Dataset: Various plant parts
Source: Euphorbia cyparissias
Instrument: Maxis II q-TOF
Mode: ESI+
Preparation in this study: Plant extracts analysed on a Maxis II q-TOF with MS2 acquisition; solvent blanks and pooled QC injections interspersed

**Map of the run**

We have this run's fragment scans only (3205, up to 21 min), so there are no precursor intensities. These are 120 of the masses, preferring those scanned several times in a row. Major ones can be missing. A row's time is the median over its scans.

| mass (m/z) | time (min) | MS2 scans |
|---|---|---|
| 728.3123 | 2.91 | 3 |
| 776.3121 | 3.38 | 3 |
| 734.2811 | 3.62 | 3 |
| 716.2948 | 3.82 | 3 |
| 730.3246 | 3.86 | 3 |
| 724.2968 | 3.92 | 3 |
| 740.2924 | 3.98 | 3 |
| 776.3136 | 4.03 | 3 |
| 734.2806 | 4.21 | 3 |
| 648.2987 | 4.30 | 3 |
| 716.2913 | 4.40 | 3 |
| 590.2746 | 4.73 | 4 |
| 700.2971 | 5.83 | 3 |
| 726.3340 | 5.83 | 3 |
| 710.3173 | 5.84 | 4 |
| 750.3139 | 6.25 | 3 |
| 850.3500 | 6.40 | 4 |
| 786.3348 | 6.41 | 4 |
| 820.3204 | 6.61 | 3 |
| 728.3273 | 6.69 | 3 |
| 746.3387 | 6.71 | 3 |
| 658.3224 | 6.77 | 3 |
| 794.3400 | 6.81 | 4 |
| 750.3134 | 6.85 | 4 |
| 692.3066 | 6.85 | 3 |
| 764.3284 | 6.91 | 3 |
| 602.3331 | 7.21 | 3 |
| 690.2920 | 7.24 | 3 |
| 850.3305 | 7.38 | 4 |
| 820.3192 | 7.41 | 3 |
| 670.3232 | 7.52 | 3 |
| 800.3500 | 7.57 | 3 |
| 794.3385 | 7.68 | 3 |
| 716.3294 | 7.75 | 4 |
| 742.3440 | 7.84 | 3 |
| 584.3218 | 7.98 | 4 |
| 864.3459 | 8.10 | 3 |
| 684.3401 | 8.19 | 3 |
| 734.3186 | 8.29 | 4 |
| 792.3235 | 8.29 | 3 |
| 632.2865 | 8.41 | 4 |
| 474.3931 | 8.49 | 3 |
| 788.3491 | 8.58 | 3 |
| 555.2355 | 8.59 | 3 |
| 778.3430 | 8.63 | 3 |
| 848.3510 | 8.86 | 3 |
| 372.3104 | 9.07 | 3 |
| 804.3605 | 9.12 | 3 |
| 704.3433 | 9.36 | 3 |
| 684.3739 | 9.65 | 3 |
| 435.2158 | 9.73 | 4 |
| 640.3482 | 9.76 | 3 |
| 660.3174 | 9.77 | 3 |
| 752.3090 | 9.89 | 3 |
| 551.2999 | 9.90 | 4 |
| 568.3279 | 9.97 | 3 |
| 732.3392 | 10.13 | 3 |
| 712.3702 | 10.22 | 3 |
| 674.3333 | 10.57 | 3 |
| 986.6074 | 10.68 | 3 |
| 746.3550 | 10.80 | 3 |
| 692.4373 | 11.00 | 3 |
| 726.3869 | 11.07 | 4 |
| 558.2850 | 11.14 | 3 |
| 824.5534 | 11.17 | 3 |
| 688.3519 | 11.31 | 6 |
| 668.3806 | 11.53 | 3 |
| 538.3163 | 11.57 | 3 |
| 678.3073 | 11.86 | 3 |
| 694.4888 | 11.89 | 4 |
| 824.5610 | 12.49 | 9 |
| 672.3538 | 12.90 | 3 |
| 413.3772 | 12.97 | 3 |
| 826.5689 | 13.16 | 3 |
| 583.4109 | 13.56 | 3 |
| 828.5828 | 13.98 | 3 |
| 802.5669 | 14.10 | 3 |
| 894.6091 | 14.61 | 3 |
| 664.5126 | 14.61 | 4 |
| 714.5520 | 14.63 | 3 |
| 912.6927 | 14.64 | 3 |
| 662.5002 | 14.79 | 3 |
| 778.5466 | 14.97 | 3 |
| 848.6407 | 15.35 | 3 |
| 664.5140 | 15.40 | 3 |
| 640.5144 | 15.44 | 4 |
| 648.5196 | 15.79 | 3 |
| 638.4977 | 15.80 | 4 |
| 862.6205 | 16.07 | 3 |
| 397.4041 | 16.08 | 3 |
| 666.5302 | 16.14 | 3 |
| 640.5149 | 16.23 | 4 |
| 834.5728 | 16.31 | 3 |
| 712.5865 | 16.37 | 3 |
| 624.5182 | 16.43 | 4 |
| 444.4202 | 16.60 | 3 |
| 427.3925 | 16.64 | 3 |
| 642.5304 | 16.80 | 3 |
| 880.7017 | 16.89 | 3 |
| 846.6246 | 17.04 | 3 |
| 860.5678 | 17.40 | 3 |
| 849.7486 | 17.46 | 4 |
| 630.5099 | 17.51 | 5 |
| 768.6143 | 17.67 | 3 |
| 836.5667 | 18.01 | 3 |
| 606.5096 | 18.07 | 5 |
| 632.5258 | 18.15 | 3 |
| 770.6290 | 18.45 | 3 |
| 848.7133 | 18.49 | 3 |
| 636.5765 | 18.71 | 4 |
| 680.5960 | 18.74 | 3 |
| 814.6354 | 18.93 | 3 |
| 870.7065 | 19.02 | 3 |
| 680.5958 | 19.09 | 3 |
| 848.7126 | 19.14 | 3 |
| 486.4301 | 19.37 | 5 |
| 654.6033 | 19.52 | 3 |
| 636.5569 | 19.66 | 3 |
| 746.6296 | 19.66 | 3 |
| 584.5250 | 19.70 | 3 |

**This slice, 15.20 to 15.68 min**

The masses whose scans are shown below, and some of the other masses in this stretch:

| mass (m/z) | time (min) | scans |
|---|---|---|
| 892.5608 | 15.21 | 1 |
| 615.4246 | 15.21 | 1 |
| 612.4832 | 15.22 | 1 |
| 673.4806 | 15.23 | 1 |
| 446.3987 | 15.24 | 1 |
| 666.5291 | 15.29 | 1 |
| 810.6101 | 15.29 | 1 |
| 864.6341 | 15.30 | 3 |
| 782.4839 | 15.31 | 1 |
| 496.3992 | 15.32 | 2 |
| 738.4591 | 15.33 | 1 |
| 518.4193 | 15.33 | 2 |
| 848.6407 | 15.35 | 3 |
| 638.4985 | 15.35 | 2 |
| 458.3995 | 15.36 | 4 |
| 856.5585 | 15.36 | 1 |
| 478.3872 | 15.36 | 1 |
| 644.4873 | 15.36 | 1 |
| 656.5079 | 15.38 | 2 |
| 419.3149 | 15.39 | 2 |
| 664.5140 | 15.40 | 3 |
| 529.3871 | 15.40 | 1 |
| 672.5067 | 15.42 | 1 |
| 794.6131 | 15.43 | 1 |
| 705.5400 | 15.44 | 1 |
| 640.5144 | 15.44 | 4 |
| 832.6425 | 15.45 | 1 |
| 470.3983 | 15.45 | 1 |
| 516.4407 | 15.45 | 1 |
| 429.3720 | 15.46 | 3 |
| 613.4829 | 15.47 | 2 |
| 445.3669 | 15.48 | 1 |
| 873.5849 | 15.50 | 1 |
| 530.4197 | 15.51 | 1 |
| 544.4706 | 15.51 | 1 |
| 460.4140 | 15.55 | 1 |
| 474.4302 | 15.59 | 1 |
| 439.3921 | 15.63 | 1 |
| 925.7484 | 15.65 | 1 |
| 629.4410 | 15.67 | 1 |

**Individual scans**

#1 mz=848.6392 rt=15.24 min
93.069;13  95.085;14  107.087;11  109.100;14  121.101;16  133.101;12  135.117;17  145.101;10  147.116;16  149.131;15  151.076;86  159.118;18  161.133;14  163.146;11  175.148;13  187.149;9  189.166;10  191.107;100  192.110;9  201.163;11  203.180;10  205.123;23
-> Small ions: 161.133 C12H17+, 159.118 C12H15+, 135.117 C10H15+, 133.101 C10H13+, 121.101 C9H13+, 107.087 C8H11+, 95.085 C7H11+, 93.069 C7H9+.

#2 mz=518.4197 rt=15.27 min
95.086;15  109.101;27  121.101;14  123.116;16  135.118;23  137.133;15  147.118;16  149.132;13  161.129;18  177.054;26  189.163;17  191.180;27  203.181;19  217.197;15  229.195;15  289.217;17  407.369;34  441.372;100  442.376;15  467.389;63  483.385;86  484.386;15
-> C32H56NO4+; most likely C32H52O4 as [M+NH4]+. No structure assigned. Confidence 0.80.
Peaks:
95.086 C7H11+
109.101 C8H13+
121.101 C9H13+
123.116 C9H15+
135.118 C10H15+
137.133 C10H17+
149.132 C11H17+
177.054 C10H9O3+
189.163 C14H21+
191.180 C14H23+
203.181 C15H23+
229.195 C17H25+
289.217 C19H29O2+
407.369 C30H47+
441.372 C30H49O2+ (C2H7NO2 lost)
483.385 C32H51O3+ (H2O + NH3 lost)

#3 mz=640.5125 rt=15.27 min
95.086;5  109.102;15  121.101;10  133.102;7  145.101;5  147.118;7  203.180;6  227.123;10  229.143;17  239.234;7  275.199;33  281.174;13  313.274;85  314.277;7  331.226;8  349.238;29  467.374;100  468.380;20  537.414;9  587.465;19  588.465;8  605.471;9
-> Tentative composition C37H70NO7+.
Peaks:
95.086 C7H11+
109.102 C8H13+
121.101 C9H13+
133.102 C10H13+
145.101 C11H13+
147.118 C11H15+
203.180 C15H23+
229.143 C12H21O4+
275.199 C18H27O2+
281.174 C16H25O4+
313.274 C19H37O3+
331.226 C21H31O3+
349.238 C21H33O4+
467.374 C28H51O5+
537.414 C32H57O6+
587.465 C37H63O5+ (2 H2O + NH3 lost)

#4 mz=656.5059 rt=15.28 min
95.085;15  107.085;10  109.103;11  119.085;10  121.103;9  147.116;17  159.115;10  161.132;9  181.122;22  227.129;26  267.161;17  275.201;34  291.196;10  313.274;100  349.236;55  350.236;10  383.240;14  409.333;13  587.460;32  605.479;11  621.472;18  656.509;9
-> C37H70NO8+; most likely C37H66O8 as [M+NH4]+. No structure assigned. Confidence 0.82.
Peaks:
95.085 C7H11+
107.085 C8H11+
119.085 C9H11+
147.116 C11H15+
161.132 C12H17+
181.122 C11H17O2+
227.129 C12H19O4+
275.201 C18H27O2+
291.196 C18H27O3+
313.274 C19H37O3+
349.236 C21H33O4+
383.240 C21H35O6+
409.333 C25H45O4+
621.472 C37H65O7+ (H2O + NH3 lost)
656.509 C37H70NO8+ (precursor)

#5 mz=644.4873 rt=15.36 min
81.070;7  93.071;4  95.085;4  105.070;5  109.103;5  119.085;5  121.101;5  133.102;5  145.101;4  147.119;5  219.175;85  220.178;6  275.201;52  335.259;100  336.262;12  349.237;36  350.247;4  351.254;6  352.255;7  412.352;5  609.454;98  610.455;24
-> C39H66NO6+; most likely C39H62O6 as [M+NH4]+. No structure assigned. Confidence 0.77.
Structure candidates for C39H62O6 [M+NH4]+, most likely first:
CCC=CCC=CCC=CCCCCCCCC(=O)OCC(CO)OC(=O)CCCCCCCC1C=CC(=O)C1CC=CCC (in silico) (0.05)
CCC=CCC=CCC=CCCCCCCCC(=O)OC(CO)COC(=O)CCCCCCCC1C=CC(=O)C1CC=CCC (in silico) (0.04)
CCC=CCC=CCC=CCCCCCCCC(=O)OCC(O)COC(=O)CCCCCCCC1C=CC(=O)C1CC=CCC (in silico) (0.03)
something else (0.88)
Peaks:
81.070 C6H9+
95.085 C7H11+
105.070 C8H9+
119.085 C9H11+
121.101 C9H13+
133.102 C10H13+
145.101 C11H13+
219.175 C15H23O+
275.201 C18H27O2+
335.259 C21H35O3+
349.237 C21H33O4+
350.247 C24H32NO+
351.254 C21H35O4+
609.454 C39H61O5+ (H2O + NH3 lost)
610.455 C39H62O5+•

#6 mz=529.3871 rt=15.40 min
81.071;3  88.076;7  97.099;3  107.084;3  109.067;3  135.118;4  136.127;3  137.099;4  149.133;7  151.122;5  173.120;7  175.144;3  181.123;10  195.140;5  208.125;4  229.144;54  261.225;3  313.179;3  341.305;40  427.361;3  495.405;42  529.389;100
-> Small ions: 149.133 C11H17+, 88.076 C4H10NO+.

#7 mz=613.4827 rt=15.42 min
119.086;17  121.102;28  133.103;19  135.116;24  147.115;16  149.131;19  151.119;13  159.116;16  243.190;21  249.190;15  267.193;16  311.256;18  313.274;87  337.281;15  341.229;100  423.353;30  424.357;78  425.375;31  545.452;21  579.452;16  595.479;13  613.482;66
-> Tentative composition C39H65O5+.

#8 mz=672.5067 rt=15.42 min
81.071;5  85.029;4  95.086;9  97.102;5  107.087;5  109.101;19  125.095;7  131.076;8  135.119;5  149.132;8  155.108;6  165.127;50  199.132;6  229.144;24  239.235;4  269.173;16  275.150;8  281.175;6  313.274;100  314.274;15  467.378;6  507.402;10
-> Tentative composition C37H70NO9+. Confidence 0.60.
Peaks:
81.071 C6H9+
85.029 C4H5O2+
95.086 C7H11+
97.102 C7H13+
109.101 C8H13+
149.132 C11H17+
165.127 C11H17O+
199.132 C11H19O3+
229.144 C12H21O4+
269.173 C15H25O4+
275.150 C13H23O6+
281.175 C16H25O4+
313.274 C19H37O3+
507.402 C31H55O5+

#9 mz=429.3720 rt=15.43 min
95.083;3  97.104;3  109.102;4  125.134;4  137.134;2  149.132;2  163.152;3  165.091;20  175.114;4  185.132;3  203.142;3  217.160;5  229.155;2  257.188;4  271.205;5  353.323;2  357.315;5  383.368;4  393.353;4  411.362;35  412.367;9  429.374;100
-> Ion formula C29H49O2+; adduct and structure open. Confidence 0.99. Class: Steroids and steroid derivatives.
Peaks:
109.102 C8H13+
149.132 C11H17+
165.091 C10H13O2+
185.132 C14H17+
203.142 C14H19O+
217.160 C15H21O+
257.188 C18H25O+
271.205 C19H27O+
353.323 C26H41+ (C3H8O2 lost)
357.315 C25H41O+ (C4H8O lost)
383.368 C28H47+ (CH2O2 lost)
393.353 C29H45+ (2 H2O lost)
411.362 C29H47O+ (H2O lost)
429.374 C29H49O2+ (precursor)

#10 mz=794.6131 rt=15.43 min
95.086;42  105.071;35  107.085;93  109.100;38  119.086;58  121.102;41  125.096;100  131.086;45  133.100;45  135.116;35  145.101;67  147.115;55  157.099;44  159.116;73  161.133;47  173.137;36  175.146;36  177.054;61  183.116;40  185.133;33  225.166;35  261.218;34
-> Small ions: 161.133 C12H17+, 145.101 C11H13+, 131.086 C10H11+, 121.102 C9H13+, 119.086 C9H11+, 107.085 C8H11+, 95.086 C7H11+.

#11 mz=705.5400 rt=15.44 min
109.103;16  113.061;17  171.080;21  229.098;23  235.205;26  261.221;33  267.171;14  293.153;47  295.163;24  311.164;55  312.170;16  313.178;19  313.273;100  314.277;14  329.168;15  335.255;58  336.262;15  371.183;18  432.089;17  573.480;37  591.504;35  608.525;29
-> Tentative composition C39H78O8P+. Confidence 0.58.
Structure candidates for C39H77O8P [M+H]+, most likely first:
CCCCCCCCCCCCCCCC(=O)OCC(COP(=O)(O)OCCCC)OC(=O)CCCCCCCCCCCCCCC (0.38)
something else (0.62)
Peaks:
113.061 C6H9O2+
171.080 C12H11O+
229.098 C11H18O3P+
235.205 C16H27O+
261.221 C18H29O+
267.171 C12H28O4P+
313.273 C19H37O3+
335.255 C21H35O3+

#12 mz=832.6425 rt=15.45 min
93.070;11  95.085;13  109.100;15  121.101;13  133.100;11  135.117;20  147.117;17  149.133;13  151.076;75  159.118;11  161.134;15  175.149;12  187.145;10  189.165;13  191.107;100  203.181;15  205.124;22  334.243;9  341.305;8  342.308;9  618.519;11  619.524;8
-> Tentative composition C53H86NO6+. Confidence 0.61.
Peaks:
93.070 C7H9+
95.085 C7H11+
109.100 C8H13+
121.101 C9H13+
133.100 C10H13+
135.117 C10H15+
147.117 C11H15+
149.133 C11H17+
151.076 C9H11O2+
159.118 C12H15+
161.134 C12H17+
175.149 C13H19+
191.107 C12H15O2+
203.181 C15H23+
341.305 C21H41O3+
618.519 C39H70O5+•

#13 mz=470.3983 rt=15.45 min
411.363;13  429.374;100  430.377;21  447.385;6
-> Ion formula C31H52NO2+; adduct and structure open. Another ion of the same compound would help confirm this. Confidence 0.94.
Peaks:
411.363 C29H47O+ (C2H5NO lost)
429.374 C29H49O2+ (C2H3N lost)

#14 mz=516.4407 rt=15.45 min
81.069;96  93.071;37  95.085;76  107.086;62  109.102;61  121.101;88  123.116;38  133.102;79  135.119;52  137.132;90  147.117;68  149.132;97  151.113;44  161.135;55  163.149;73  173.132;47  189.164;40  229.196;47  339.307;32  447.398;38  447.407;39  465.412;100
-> Tentative composition C33H58NO3+. Confidence 0.50.
Peaks:
81.069 C6H9+
93.071 C7H9+
95.085 C7H11+
107.086 C8H11+
109.102 C8H13+
121.101 C9H13+
123.116 C9H15+
133.102 C10H13+
137.132 C10H17+
147.117 C11H15+
149.132 C11H17+
151.113 C10H15O+
163.149 C12H19+
173.132 C13H17+
189.164 C14H21+
229.196 C17H25+
339.307 C25H39+
447.407 C29H53NO2+•

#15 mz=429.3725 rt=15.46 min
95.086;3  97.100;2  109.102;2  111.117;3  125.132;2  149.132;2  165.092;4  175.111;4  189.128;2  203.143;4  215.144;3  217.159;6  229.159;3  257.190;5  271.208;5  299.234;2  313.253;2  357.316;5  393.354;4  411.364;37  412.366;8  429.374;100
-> Ion formula C29H49O2+; adduct and structure open. Confidence 1.00.
Peaks:
95.086 C7H11+
97.100 C7H13+
109.102 C8H13+
111.117 C8H15+
125.132 C9H17+
149.132 C11H17+
165.092 C10H13O2+
175.111 C12H15O+
189.128 C13H17O+
203.143 C14H19O+
215.144 C15H19O+
217.159 C15H21O+
229.159 C16H21O+
257.190 C18H25O+
313.253 C22H33O+
357.316 C25H41O+ (C4H8O lost)
393.354 C29H45+ (2 H2O lost)
411.364 C29H47O+ (H2O lost)
429.374 C29H49O2+ (precursor)

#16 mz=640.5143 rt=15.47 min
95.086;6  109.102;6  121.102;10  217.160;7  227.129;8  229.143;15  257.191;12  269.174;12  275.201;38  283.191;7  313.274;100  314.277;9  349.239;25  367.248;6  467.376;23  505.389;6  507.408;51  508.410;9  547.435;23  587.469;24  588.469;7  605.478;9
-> Ion formula C37H70NO7+; adduct and structure open. Confidence 0.97.
Peaks:
95.086 C7H11+
109.102 C8H13+
121.102 C9H13+
217.160 C15H21O+
227.129 C12H19O4+
229.143 C12H21O4+
257.191 C18H25O+
269.174 C15H25O4+
275.201 C18H27O2+
283.191 C16H27O4+
313.274 C19H37O3+
349.239 C21H33O4+
367.248 C21H35O5+
467.376 C28H51O5+
547.435 C34H59O5+
587.469 C37H63O5+ (2 H2O + NH3 lost)
605.478 C37H65O6+ (H2O + NH3 lost)

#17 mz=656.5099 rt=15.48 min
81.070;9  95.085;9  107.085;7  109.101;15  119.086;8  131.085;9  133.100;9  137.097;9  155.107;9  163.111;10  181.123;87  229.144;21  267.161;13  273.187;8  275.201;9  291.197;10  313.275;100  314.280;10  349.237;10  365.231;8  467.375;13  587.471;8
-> C37H70NO8+; most likely C37H66O8 as [M+NH4]+. No structure assigned. Confidence 0.92. Class: Fatty Acyls.
Peaks:
81.070 C6H9+
95.085 C7H11+
107.085 C8H11+
109.101 C8H13+
119.086 C9H11+
131.085 C10H11+
133.100 C10H13+
137.097 C9H13O+
155.107 C9H15O2+
163.111 C11H15O+
181.123 C11H17O2+
229.144 C12H21O4+
273.187 C18H25O2+
275.201 C18H27O2+
313.275 C19H37O3+
349.237 C21H33O4+
467.375 C28H51O5+

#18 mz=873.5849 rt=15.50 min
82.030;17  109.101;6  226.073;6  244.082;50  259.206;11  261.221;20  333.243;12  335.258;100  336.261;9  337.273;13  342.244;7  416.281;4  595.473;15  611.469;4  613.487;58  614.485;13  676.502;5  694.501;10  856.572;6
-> Probably PI O-38:4, C47H85O12P, as [M+H]+. Confidence 0.72.
Peaks:
109.101 C8H13+
259.206 C18H27O+
261.221 C18H29O+
333.243 C21H33O3+
335.258 C21H35O3+
337.273 C21H37O3+
595.473 C32H68O7P+
613.487 C39H65O5+
614.485 C39H67O3P+•
694.501 C40H70O9+•

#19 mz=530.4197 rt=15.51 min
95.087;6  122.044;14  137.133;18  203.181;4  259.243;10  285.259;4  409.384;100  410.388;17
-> C33H56NO4+; most likely C33H52O4 as [M+NH4]+. No structure assigned. Confidence 0.93.
Peaks:
137.133 C10H17+
259.243 C19H31+
285.259 C21H33+
409.384 C30H49+

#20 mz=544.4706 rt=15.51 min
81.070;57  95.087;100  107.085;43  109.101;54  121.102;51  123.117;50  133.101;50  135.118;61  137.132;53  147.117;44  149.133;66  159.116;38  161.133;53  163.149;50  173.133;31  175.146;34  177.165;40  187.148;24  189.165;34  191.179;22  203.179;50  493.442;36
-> C35H62NO3+; most likely C35H58O3 as [M+NH4]+. No structure assigned. Confidence 0.80.
Peaks:
81.070 C6H9+
95.087 C7H11+
107.085 C8H11+
109.101 C8H13+
121.102 C9H13+
123.117 C9H15+
133.101 C10H13+
135.118 C10H15+
137.132 C10H17+
147.117 C11H15+
149.133 C11H17+
159.116 C12H15+
161.133 C12H17+
163.149 C12H19+
173.133 C13H17+
177.165 C13H21+
187.148 C14H19+
189.165 C14H21+
191.179 C14H23+
203.179 C15H23+

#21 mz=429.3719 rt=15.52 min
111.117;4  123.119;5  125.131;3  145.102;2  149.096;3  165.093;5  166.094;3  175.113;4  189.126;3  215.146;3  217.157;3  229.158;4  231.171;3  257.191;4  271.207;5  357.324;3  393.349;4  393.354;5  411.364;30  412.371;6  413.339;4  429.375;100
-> Ion formula C29H49O2+; adduct and structure open. Confidence 0.99.
Peaks:
111.117 C8H15+
145.102 C11H13+
149.096 C10H13O+
175.113 C12H15O+
189.126 C13H17O+
229.158 C16H21O+
257.191 C18H25O+
271.207 C19H27O+
393.349 C29H45+ (2 H2O lost)
393.354 C29H45+ (2 H2O lost)
411.364 C29H47O+ (H2O lost)
413.339 C28H45O2+ (CH4 lost)
429.375 C29H49O2+ (precursor)

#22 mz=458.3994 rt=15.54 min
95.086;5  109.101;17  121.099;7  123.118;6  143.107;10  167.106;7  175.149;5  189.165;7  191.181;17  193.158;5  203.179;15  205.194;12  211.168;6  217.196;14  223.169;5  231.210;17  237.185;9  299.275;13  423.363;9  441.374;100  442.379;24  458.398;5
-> Ion formula C30H52NO2+; adduct and structure open. Confidence 0.99.
Peaks:
95.086 C7H11+
109.101 C8H13+
143.107 C8H15O2+
167.106 C10H15O2+
175.149 C13H19+
189.165 C14H21+
191.181 C14H23+
193.158 C13H21O+
203.179 C15H23+
205.194 C15H25+
211.168 C13H23O2+
217.196 C16H25+
223.169 C14H23O2+
231.210 C17H27+
237.185 C15H25O2+
299.275 C22H35+
423.363 C30H47O+ (H2O + NH3 lost)
441.374 C30H49O2+ (NH3 lost)
458.398 C30H52NO2+ (precursor)

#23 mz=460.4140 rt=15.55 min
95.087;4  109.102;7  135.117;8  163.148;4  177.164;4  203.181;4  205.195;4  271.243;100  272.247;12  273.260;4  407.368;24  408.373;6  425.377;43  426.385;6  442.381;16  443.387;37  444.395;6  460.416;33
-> Ion formula C30H54NO2+; adduct and structure open. A better scan would help confirm this. Confidence 0.98.
Peaks:
109.102 C8H13+
135.117 C10H15+
163.148 C12H19+
177.164 C13H21+
203.181 C15H23+
205.195 C15H25+
271.243 C20H31+
407.368 C30H47+ (2 H2O + NH3 lost)
425.377 C30H49O+ (H2O + NH3 lost)
442.381 C30H50O2+•
443.387 C30H51O2+ (NH3 lost)
460.416 C30H54NO2+ (precursor)

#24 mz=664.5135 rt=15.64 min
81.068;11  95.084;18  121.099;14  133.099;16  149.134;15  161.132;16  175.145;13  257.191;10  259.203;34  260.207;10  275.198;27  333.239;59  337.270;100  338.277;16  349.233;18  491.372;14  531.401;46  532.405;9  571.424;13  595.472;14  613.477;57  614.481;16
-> Small ions: 161.132 C12H17+.

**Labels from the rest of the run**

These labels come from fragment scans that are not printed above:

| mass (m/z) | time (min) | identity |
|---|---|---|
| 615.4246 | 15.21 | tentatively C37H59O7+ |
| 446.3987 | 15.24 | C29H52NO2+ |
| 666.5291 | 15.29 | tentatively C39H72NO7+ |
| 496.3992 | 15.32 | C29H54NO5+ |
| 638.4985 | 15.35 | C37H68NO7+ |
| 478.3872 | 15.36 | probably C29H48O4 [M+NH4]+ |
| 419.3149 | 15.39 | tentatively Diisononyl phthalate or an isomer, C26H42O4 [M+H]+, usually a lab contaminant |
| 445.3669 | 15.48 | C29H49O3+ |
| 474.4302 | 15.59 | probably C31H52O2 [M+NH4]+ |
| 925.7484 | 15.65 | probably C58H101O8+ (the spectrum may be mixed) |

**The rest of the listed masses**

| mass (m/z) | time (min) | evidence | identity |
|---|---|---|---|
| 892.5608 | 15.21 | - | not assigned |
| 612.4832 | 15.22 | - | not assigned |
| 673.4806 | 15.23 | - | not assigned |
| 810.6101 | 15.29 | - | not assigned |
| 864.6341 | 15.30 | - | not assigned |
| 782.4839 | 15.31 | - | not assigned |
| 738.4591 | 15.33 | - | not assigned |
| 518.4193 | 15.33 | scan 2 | probably C32H52O4 [M+NH4]+ |
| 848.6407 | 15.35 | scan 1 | not assigned |
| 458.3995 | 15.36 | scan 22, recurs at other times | C30H52NO2+ (perhaps background, or a peak's tail) |
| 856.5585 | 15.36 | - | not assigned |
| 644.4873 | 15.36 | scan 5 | probably C39H62O6 [M+NH4]+ |
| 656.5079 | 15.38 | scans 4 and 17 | probably C37H66O8 [M+NH4]+ |
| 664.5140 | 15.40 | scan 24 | not assigned |
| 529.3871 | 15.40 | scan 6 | not assigned |
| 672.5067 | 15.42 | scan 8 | tentatively C37H70NO9+ |
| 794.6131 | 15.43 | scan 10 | not assigned |
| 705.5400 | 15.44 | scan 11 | tentatively C39H78O8P+ |
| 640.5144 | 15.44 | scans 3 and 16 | tentatively C37H70NO7+ |
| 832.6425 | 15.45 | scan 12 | tentatively C53H86NO6+ |
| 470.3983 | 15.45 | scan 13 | probably C31H52NO2+ |
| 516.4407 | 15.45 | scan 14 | tentatively C33H58NO3+ |
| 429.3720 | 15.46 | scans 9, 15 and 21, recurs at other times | C29H49O2+ (perhaps background, or a peak's tail) |
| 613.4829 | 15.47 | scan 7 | tentatively C39H65O5+ |
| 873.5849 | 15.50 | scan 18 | likely PI O-38:4, C47H85O12P [M+H]+ |
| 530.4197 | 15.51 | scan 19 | probably C33H52O4 [M+NH4]+ |
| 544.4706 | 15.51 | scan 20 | probably C35H58O3 [M+NH4]+ |
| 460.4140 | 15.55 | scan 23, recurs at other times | probably C30H54NO2+ (perhaps background, or a peak's tail) |
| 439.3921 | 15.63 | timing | probably [M+H-H2O]+ of the molecule that gives 474.4302 (C31H52O2) |
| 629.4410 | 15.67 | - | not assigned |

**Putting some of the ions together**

- At 15.59 min, 2 masses probably come from one molecule, C31H52O2: 474.4302 [M+NH4]+ and 439.3921 [M+H-H2O]+.